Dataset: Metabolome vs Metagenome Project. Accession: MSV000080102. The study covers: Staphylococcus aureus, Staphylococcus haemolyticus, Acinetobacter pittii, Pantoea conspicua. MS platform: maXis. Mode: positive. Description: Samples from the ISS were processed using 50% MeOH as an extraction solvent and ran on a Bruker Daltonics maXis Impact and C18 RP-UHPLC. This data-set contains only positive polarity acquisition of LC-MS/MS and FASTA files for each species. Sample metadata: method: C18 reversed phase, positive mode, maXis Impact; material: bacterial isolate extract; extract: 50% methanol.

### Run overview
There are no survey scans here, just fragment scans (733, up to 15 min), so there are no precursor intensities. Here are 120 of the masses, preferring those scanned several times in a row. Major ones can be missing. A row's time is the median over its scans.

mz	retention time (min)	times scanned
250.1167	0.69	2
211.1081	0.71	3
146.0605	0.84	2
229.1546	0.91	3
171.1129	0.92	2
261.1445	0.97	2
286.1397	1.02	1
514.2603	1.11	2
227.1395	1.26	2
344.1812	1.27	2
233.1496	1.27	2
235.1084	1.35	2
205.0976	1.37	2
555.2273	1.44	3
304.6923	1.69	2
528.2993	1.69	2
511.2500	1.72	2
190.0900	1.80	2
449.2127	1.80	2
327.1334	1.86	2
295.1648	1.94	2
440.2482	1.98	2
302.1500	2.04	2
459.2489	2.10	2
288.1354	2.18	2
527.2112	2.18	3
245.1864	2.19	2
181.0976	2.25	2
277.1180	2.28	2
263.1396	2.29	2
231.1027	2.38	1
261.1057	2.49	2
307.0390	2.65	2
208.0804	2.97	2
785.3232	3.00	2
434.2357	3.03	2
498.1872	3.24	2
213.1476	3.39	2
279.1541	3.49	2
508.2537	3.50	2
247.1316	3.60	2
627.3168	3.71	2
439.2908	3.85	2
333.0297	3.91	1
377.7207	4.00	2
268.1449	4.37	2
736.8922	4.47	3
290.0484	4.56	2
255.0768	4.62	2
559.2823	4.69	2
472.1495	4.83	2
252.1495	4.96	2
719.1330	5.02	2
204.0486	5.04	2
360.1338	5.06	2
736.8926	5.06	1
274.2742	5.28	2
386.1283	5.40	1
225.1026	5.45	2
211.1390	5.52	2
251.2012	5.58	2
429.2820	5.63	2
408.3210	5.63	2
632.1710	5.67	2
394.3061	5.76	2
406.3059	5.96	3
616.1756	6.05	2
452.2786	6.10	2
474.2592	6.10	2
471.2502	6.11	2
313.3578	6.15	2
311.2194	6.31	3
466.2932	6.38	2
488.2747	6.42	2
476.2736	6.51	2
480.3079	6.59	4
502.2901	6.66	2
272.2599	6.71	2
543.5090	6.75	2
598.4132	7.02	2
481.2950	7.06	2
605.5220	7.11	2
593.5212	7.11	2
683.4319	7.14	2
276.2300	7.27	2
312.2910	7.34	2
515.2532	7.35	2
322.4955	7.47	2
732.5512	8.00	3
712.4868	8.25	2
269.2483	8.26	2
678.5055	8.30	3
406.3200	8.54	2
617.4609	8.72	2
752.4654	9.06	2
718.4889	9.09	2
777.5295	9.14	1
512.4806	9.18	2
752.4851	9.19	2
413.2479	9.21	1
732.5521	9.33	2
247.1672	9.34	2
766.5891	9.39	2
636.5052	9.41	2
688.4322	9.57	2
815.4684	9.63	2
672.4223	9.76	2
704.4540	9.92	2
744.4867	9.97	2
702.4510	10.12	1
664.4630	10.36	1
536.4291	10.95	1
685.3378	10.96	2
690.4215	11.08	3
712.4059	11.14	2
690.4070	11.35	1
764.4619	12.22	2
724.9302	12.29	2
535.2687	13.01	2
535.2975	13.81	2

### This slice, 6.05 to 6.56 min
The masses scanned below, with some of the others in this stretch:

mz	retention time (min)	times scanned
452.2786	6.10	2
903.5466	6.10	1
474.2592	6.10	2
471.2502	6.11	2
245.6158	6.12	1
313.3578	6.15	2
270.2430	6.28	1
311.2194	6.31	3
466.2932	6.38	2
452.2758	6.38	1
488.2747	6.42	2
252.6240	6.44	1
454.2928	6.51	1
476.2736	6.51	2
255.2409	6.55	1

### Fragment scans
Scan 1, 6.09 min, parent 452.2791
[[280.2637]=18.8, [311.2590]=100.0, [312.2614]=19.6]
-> Level 3: LPE 16:1 | C21H42NO7P | [M+H]+. Double-bond position and branching are not determined.
Peaks: m/z 311.2590 C19H35O3+ | m/z 280.2637 C18H34NO+

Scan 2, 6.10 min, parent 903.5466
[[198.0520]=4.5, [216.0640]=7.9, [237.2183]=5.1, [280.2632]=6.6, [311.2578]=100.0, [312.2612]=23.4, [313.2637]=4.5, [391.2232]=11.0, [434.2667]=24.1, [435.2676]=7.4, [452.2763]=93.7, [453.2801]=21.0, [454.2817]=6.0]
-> Comes out with scan 1, and together they fit one molecule, C21H42NO7P, as [M+H]+ there and [2M+H]+ here. So this ion is probably C42H85N2O14P2+.
Peaks: m/z 311.2578 C19H35O3+ | m/z 280.2632 C18H34NO+ | m/z 198.0520 C5H13NO5P+

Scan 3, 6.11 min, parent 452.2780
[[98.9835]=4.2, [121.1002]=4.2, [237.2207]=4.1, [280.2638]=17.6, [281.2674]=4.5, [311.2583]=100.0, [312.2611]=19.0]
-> Fragments are those of a lysophosphatidylethanolamine. Mass fits LPE 16:1, C21H42NO7P, as [M+H]+.
Peaks: m/z 311.2583 C19H35O3+ | m/z 280.2638 C18H34NO+ | m/z 237.2207 C16H29O+ | m/z 121.1002 C9H13+ | m/z 98.9835 H4O4P+

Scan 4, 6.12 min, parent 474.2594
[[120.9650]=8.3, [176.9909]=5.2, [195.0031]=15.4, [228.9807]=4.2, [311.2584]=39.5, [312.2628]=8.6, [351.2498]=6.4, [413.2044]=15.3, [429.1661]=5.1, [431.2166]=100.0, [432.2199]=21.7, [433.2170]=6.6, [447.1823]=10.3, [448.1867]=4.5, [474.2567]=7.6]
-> Comes out with scan 1, and together they fit one molecule, C21H42NO7P, as [M+H]+ there and [M+Na]+ here. A weak lead: LPE 16:1, C21H42NO7P, [M+Na]+. (p = 0.52).
Peaks: m/z 474.2567 C21H42NNaO7P+ (precursor) | m/z 431.2166 C19H37NaO7P+ (loss of C2H5N) | m/z 413.2044 C19H35NaO6P+ (loss of C2H7NO) | m/z 351.2498 C19H36NaO4+ | m/z 311.2584 C19H35O3+ | m/z 195.0031 C3H9NaO6P+

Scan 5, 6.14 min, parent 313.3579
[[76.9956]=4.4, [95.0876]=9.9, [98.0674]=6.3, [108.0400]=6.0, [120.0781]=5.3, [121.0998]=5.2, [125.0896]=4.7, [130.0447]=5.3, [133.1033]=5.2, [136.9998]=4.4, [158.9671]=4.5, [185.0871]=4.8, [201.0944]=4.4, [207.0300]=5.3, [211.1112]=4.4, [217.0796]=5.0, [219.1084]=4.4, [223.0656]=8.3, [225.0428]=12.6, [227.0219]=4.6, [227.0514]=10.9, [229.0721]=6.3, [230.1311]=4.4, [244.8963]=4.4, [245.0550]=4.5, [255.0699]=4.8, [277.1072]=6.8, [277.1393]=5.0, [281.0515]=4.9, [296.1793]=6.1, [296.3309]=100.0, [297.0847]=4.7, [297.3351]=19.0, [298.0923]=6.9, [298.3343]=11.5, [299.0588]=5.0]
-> Best ion formula, uncertain: C20H45N2+. (p = 0.87).
Peaks: m/z 296.3309 C20H42N+ (loss of NH3)

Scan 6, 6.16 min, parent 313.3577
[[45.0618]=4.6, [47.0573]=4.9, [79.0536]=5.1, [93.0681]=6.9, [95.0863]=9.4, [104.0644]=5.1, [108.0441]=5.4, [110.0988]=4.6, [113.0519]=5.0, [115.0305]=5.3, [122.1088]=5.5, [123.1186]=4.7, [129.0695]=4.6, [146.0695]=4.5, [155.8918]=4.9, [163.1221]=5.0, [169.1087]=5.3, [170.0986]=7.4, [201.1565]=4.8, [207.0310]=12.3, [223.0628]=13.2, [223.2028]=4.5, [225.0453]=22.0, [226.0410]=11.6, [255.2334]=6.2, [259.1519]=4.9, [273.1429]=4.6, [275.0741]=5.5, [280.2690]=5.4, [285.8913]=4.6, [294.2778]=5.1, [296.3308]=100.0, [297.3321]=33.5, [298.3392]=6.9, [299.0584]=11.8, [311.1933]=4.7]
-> Best ion formula, uncertain: C20H45N2+. Much of the strong signal is not assigned to this ion.

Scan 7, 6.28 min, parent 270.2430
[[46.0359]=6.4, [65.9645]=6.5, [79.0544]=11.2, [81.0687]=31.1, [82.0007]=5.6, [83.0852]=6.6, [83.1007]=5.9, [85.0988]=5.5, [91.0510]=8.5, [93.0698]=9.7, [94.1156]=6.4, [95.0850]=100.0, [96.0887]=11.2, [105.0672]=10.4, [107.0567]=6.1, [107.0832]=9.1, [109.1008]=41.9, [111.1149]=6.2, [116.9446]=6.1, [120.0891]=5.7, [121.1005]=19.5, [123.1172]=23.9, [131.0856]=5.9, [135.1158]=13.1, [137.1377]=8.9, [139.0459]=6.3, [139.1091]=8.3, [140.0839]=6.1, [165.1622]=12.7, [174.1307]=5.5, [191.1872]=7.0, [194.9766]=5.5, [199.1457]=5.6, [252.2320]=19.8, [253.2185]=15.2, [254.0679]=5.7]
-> Ion formula C16H32NO2+; adduct and structure open. (p = 0.99).
Peaks: m/z 252.2320 C16H30NO+ (loss of H2O) | m/z 135.1158 C10H15+ | m/z 131.0856 C10H11+ | m/z 123.1172 C9H15+ | m/z 121.1005 C9H13+ | m/z 109.1008 C8H13+ | m/z 95.0850 C7H11+ | m/z 93.0698 C7H9+ | m/z 83.0852 C6H11+ | m/z 79.0544 C6H7+

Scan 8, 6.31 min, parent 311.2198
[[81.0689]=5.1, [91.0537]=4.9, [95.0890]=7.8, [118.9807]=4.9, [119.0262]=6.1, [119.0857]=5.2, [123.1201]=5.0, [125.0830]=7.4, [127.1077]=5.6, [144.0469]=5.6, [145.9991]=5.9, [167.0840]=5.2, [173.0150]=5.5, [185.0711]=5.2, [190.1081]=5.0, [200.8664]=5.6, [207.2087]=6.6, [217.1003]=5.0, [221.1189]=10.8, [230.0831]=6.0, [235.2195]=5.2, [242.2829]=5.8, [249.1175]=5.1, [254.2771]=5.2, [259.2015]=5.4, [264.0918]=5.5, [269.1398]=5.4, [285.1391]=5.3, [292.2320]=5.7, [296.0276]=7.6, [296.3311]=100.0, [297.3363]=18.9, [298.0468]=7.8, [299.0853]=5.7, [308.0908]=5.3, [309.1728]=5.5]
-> By mass alone: 81.0689 C6H9+. No formula scored well. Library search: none.

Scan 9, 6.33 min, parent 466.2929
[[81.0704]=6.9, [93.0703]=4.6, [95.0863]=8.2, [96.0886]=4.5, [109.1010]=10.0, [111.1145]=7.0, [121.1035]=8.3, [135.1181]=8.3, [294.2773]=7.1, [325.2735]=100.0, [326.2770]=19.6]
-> [M+H]+ of LPE 17:1, C22H44NO7P (rule-based lipid annotation).
Peaks: m/z 325.2735 C20H37O3+ | m/z 294.2773 C19H36NO+ | m/z 109.1010 C8H13+ | m/z 95.0863 C7H11+ | m/z 93.0703 C7H9+ | m/z 81.0704 C6H9+

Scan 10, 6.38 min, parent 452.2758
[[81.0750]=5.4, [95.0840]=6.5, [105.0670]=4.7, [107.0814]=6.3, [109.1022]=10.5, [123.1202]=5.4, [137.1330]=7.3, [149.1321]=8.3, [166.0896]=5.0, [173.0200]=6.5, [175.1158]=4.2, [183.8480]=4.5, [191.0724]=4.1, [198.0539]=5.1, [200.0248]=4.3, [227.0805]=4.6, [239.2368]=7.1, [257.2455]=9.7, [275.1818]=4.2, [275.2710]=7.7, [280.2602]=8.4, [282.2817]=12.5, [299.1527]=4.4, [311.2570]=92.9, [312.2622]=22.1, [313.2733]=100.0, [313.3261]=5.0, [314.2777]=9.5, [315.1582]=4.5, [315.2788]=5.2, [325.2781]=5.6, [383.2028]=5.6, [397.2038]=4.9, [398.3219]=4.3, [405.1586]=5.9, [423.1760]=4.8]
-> lysophosphatidylethanolamine; LPE 16:1; C21H42NO7P; [M+H]+. The chain is known only by its carbons and double bonds.
Peaks: m/z 315.1582 C12H28O7P+ | m/z 313.2733 C19H37O3+ | m/z 311.2570 C19H35O3+ | m/z 239.2368 C16H31O+ | m/z 173.0200 C3H10O6P+ | m/z 149.1321 C11H17+ | m/z 137.1330 C10H17+

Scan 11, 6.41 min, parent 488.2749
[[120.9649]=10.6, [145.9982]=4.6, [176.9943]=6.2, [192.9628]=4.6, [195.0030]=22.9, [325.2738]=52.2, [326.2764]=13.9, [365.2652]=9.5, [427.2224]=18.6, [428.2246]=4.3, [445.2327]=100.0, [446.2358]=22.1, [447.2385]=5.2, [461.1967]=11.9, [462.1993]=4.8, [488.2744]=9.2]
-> Elutes with scan 9, and together they fit one molecule, C22H44NO7P, as [M+H]+ there and [M+Na]+ here. A weak lead: LPE 17:1, C22H44NO7P, [M+Na]+. (p = 0.50).
Peaks: m/z 488.2744 C22H44NNaO7P+ (precursor) | m/z 445.2327 C20H39NaO7P+ (loss of C2H5N) | m/z 427.2224 C20H37NaO6P+ (loss of C2H7NO) | m/z 365.2652 C20H38NaO4+ | m/z 325.2738 C20H37O3+ | m/z 195.0030 C3H9NaO6P+ | m/z 145.9982 C2H6NNaO3P+

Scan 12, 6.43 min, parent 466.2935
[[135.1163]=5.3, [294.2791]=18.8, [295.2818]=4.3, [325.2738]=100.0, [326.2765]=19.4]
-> Level 3: LPE 17:1 | C22H44NO7P | [M+H]+.
Peaks: m/z 325.2738 C20H37O3+ | m/z 294.2791 C19H36NO+ | m/z 135.1163 C10H15+

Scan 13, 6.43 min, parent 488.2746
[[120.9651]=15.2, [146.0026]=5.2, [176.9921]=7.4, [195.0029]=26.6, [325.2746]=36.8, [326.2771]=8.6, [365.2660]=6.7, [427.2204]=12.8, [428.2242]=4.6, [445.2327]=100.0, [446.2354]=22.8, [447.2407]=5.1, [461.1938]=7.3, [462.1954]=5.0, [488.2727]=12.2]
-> Elutes with scan 9, and together they fit one molecule, C22H44NO7P, as [M+H]+ there and [M+Na]+ here. A weak lead: LPE 17:1, C22H44NO7P, [M+Na]+. A better scan would help confirm this. (p = 0.68).
Peaks: m/z 488.2727 C22H44NNaO7P+ (precursor) | m/z 445.2327 C20H39NaO7P+ (loss of C2H5N) | m/z 427.2204 C20H37NaO6P+ (loss of C2H7NO) | m/z 365.2660 C20H38NaO4+ | m/z 325.2746 C20H37O3+ | m/z 195.0029 C3H9NaO6P+ | m/z 176.9921 C3H7NaO5P+

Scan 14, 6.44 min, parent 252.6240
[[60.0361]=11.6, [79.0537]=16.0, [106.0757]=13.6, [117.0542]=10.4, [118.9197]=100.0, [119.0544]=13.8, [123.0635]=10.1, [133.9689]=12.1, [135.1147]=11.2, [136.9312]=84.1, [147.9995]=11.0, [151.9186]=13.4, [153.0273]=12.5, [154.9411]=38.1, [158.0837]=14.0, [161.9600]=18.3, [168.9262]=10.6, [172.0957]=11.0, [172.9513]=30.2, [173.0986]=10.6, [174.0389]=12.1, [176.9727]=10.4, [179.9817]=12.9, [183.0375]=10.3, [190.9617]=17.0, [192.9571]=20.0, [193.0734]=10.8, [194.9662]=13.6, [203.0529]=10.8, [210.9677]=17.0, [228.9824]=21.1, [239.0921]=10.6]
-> Likely inorganic or metal-containing ion. A better scan would help confirm this. (p = 0.75)

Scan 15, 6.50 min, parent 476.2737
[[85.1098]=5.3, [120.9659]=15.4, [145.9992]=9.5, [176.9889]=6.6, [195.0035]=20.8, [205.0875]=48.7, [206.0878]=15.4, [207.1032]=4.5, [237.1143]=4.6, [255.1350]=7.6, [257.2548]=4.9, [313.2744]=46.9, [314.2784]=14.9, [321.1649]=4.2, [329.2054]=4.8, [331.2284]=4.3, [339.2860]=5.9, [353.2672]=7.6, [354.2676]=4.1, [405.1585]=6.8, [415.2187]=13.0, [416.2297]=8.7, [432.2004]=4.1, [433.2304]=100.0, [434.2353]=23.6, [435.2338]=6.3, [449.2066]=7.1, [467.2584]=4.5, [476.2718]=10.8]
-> A weak lead: LPE 16:0, C21H44NO7P, [M+Na]+. (p = 0.52).
Peaks: m/z 476.2718 C21H44NNaO7P+ (precursor) | m/z 433.2304 C19H39NaO7P+ (loss of C2H5N) | m/z 353.2672 C19H38NaO4+ | m/z 339.2860 C19H40NaO3+ | m/z 313.2744 C19H37O3+ | m/z 195.0035 C3H9NaO6P+ | m/z 145.9992 C4H5NO3P+

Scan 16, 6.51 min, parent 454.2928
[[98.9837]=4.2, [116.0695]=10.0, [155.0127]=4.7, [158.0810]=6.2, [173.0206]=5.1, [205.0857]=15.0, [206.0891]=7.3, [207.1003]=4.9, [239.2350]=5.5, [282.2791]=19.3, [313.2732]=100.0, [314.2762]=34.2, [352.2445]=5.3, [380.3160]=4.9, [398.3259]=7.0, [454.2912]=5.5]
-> Elutes with scan 15, and together they fit one molecule, C21H44NO7P, as [M+Na]+ there and [M+H]+ here. [M+H]+ of LPE 16:0, C21H44NO7P (rule-based lipid annotation).
Peaks: m/z 454.2912 C21H45NO7P+ (precursor) | m/z 313.2732 C19H37O3+ | m/z 282.2791 C18H36NO+ | m/z 207.1003 C12H15O3+ | m/z 205.0857 C12H13O3+ | m/z 173.0206 C3H10O6P+ | m/z 158.0810 C7H12NO3+ | m/z 116.0695 C5H10NO2+ | m/z 98.9837 H4O4P+

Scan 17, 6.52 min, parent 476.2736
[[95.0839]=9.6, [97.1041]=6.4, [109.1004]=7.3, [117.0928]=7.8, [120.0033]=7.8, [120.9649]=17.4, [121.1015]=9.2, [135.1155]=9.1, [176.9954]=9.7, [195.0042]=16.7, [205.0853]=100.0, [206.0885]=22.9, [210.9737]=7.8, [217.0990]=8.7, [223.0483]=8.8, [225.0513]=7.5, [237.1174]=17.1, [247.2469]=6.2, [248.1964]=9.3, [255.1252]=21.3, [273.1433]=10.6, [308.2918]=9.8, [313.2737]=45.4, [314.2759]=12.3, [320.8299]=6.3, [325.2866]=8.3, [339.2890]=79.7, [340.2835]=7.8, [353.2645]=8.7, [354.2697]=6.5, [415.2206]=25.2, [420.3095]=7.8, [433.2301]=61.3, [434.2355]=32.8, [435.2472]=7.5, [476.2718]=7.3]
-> Comes out with scan 16, and the two masses fit one molecule, C21H44NO7P, as [M+H]+ there and [M+Na]+ here. Probably LPE 16:0, C21H44NO7P, as [M+Na]+. (p = 0.75).
Peaks: m/z 476.2718 C21H44NNaO7P+ (precursor) | m/z 435.2472 C19H41NaO7P+ (loss of C2H3N) | m/z 433.2301 C19H39NaO7P+ (loss of C2H5N) | m/z 415.2206 C19H37NaO6P+ (loss of C2H7NO) | m/z 353.2645 C19H38NaO4+ | m/z 313.2737 C19H37O3+ | m/z 308.2918 C18H39NNaO+ | m/z 205.0853 C12H13O3+ | m/z 121.1015 C9H13+ | m/z 109.1004 C8H13+

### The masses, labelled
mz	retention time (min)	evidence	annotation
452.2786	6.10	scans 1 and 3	LPE 16:1, C21H42NO7P [M+H]+
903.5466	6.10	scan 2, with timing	probably [2M+H]+ of the molecule that gives 452.2786 (LPE 16:1)
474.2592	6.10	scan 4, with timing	probably [M+Na]+ of the molecule that gives 452.2786 (LPE 16:1)
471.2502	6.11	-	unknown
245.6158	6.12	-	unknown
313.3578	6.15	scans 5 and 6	tentatively C20H45N2+
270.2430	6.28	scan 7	C16H32NO2+
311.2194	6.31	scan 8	unknown
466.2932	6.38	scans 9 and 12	LPE 17:1, C22H44NO7P [M+H]+
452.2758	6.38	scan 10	LPE 16:1, C21H42NO7P [M+H]+
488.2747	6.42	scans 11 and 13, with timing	probably [M+Na]+ of the molecule that gives 466.2932 (LPE 17:1)
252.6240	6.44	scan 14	probably an inorganic or metal-containing ion
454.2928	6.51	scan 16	LPE 16:0, C21H44NO7P [M+H]+
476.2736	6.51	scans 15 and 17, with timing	probably [M+Na]+ of the molecule that gives 454.2928 (LPE 16:0)
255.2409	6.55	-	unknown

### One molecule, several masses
- At 6.10 min, 3 masses probably come from one molecule, LPE 16:1 (C21H42NO7P): 452.2786 [M+H]+, 474.2592 [M+Na]+ and 903.5466 [2M+H]+.
- At 6.38 min, 2 masses probably come from one molecule, LPE 17:1 (C22H44NO7P): 466.2932 [M+H]+ and 488.2747 [M+Na]+.
- At 6.51 min, 2 masses probably come from one molecule, LPE 16:0 (C21H44NO7P): 454.2928 [M+H]+ and 476.2736 [M+Na]+.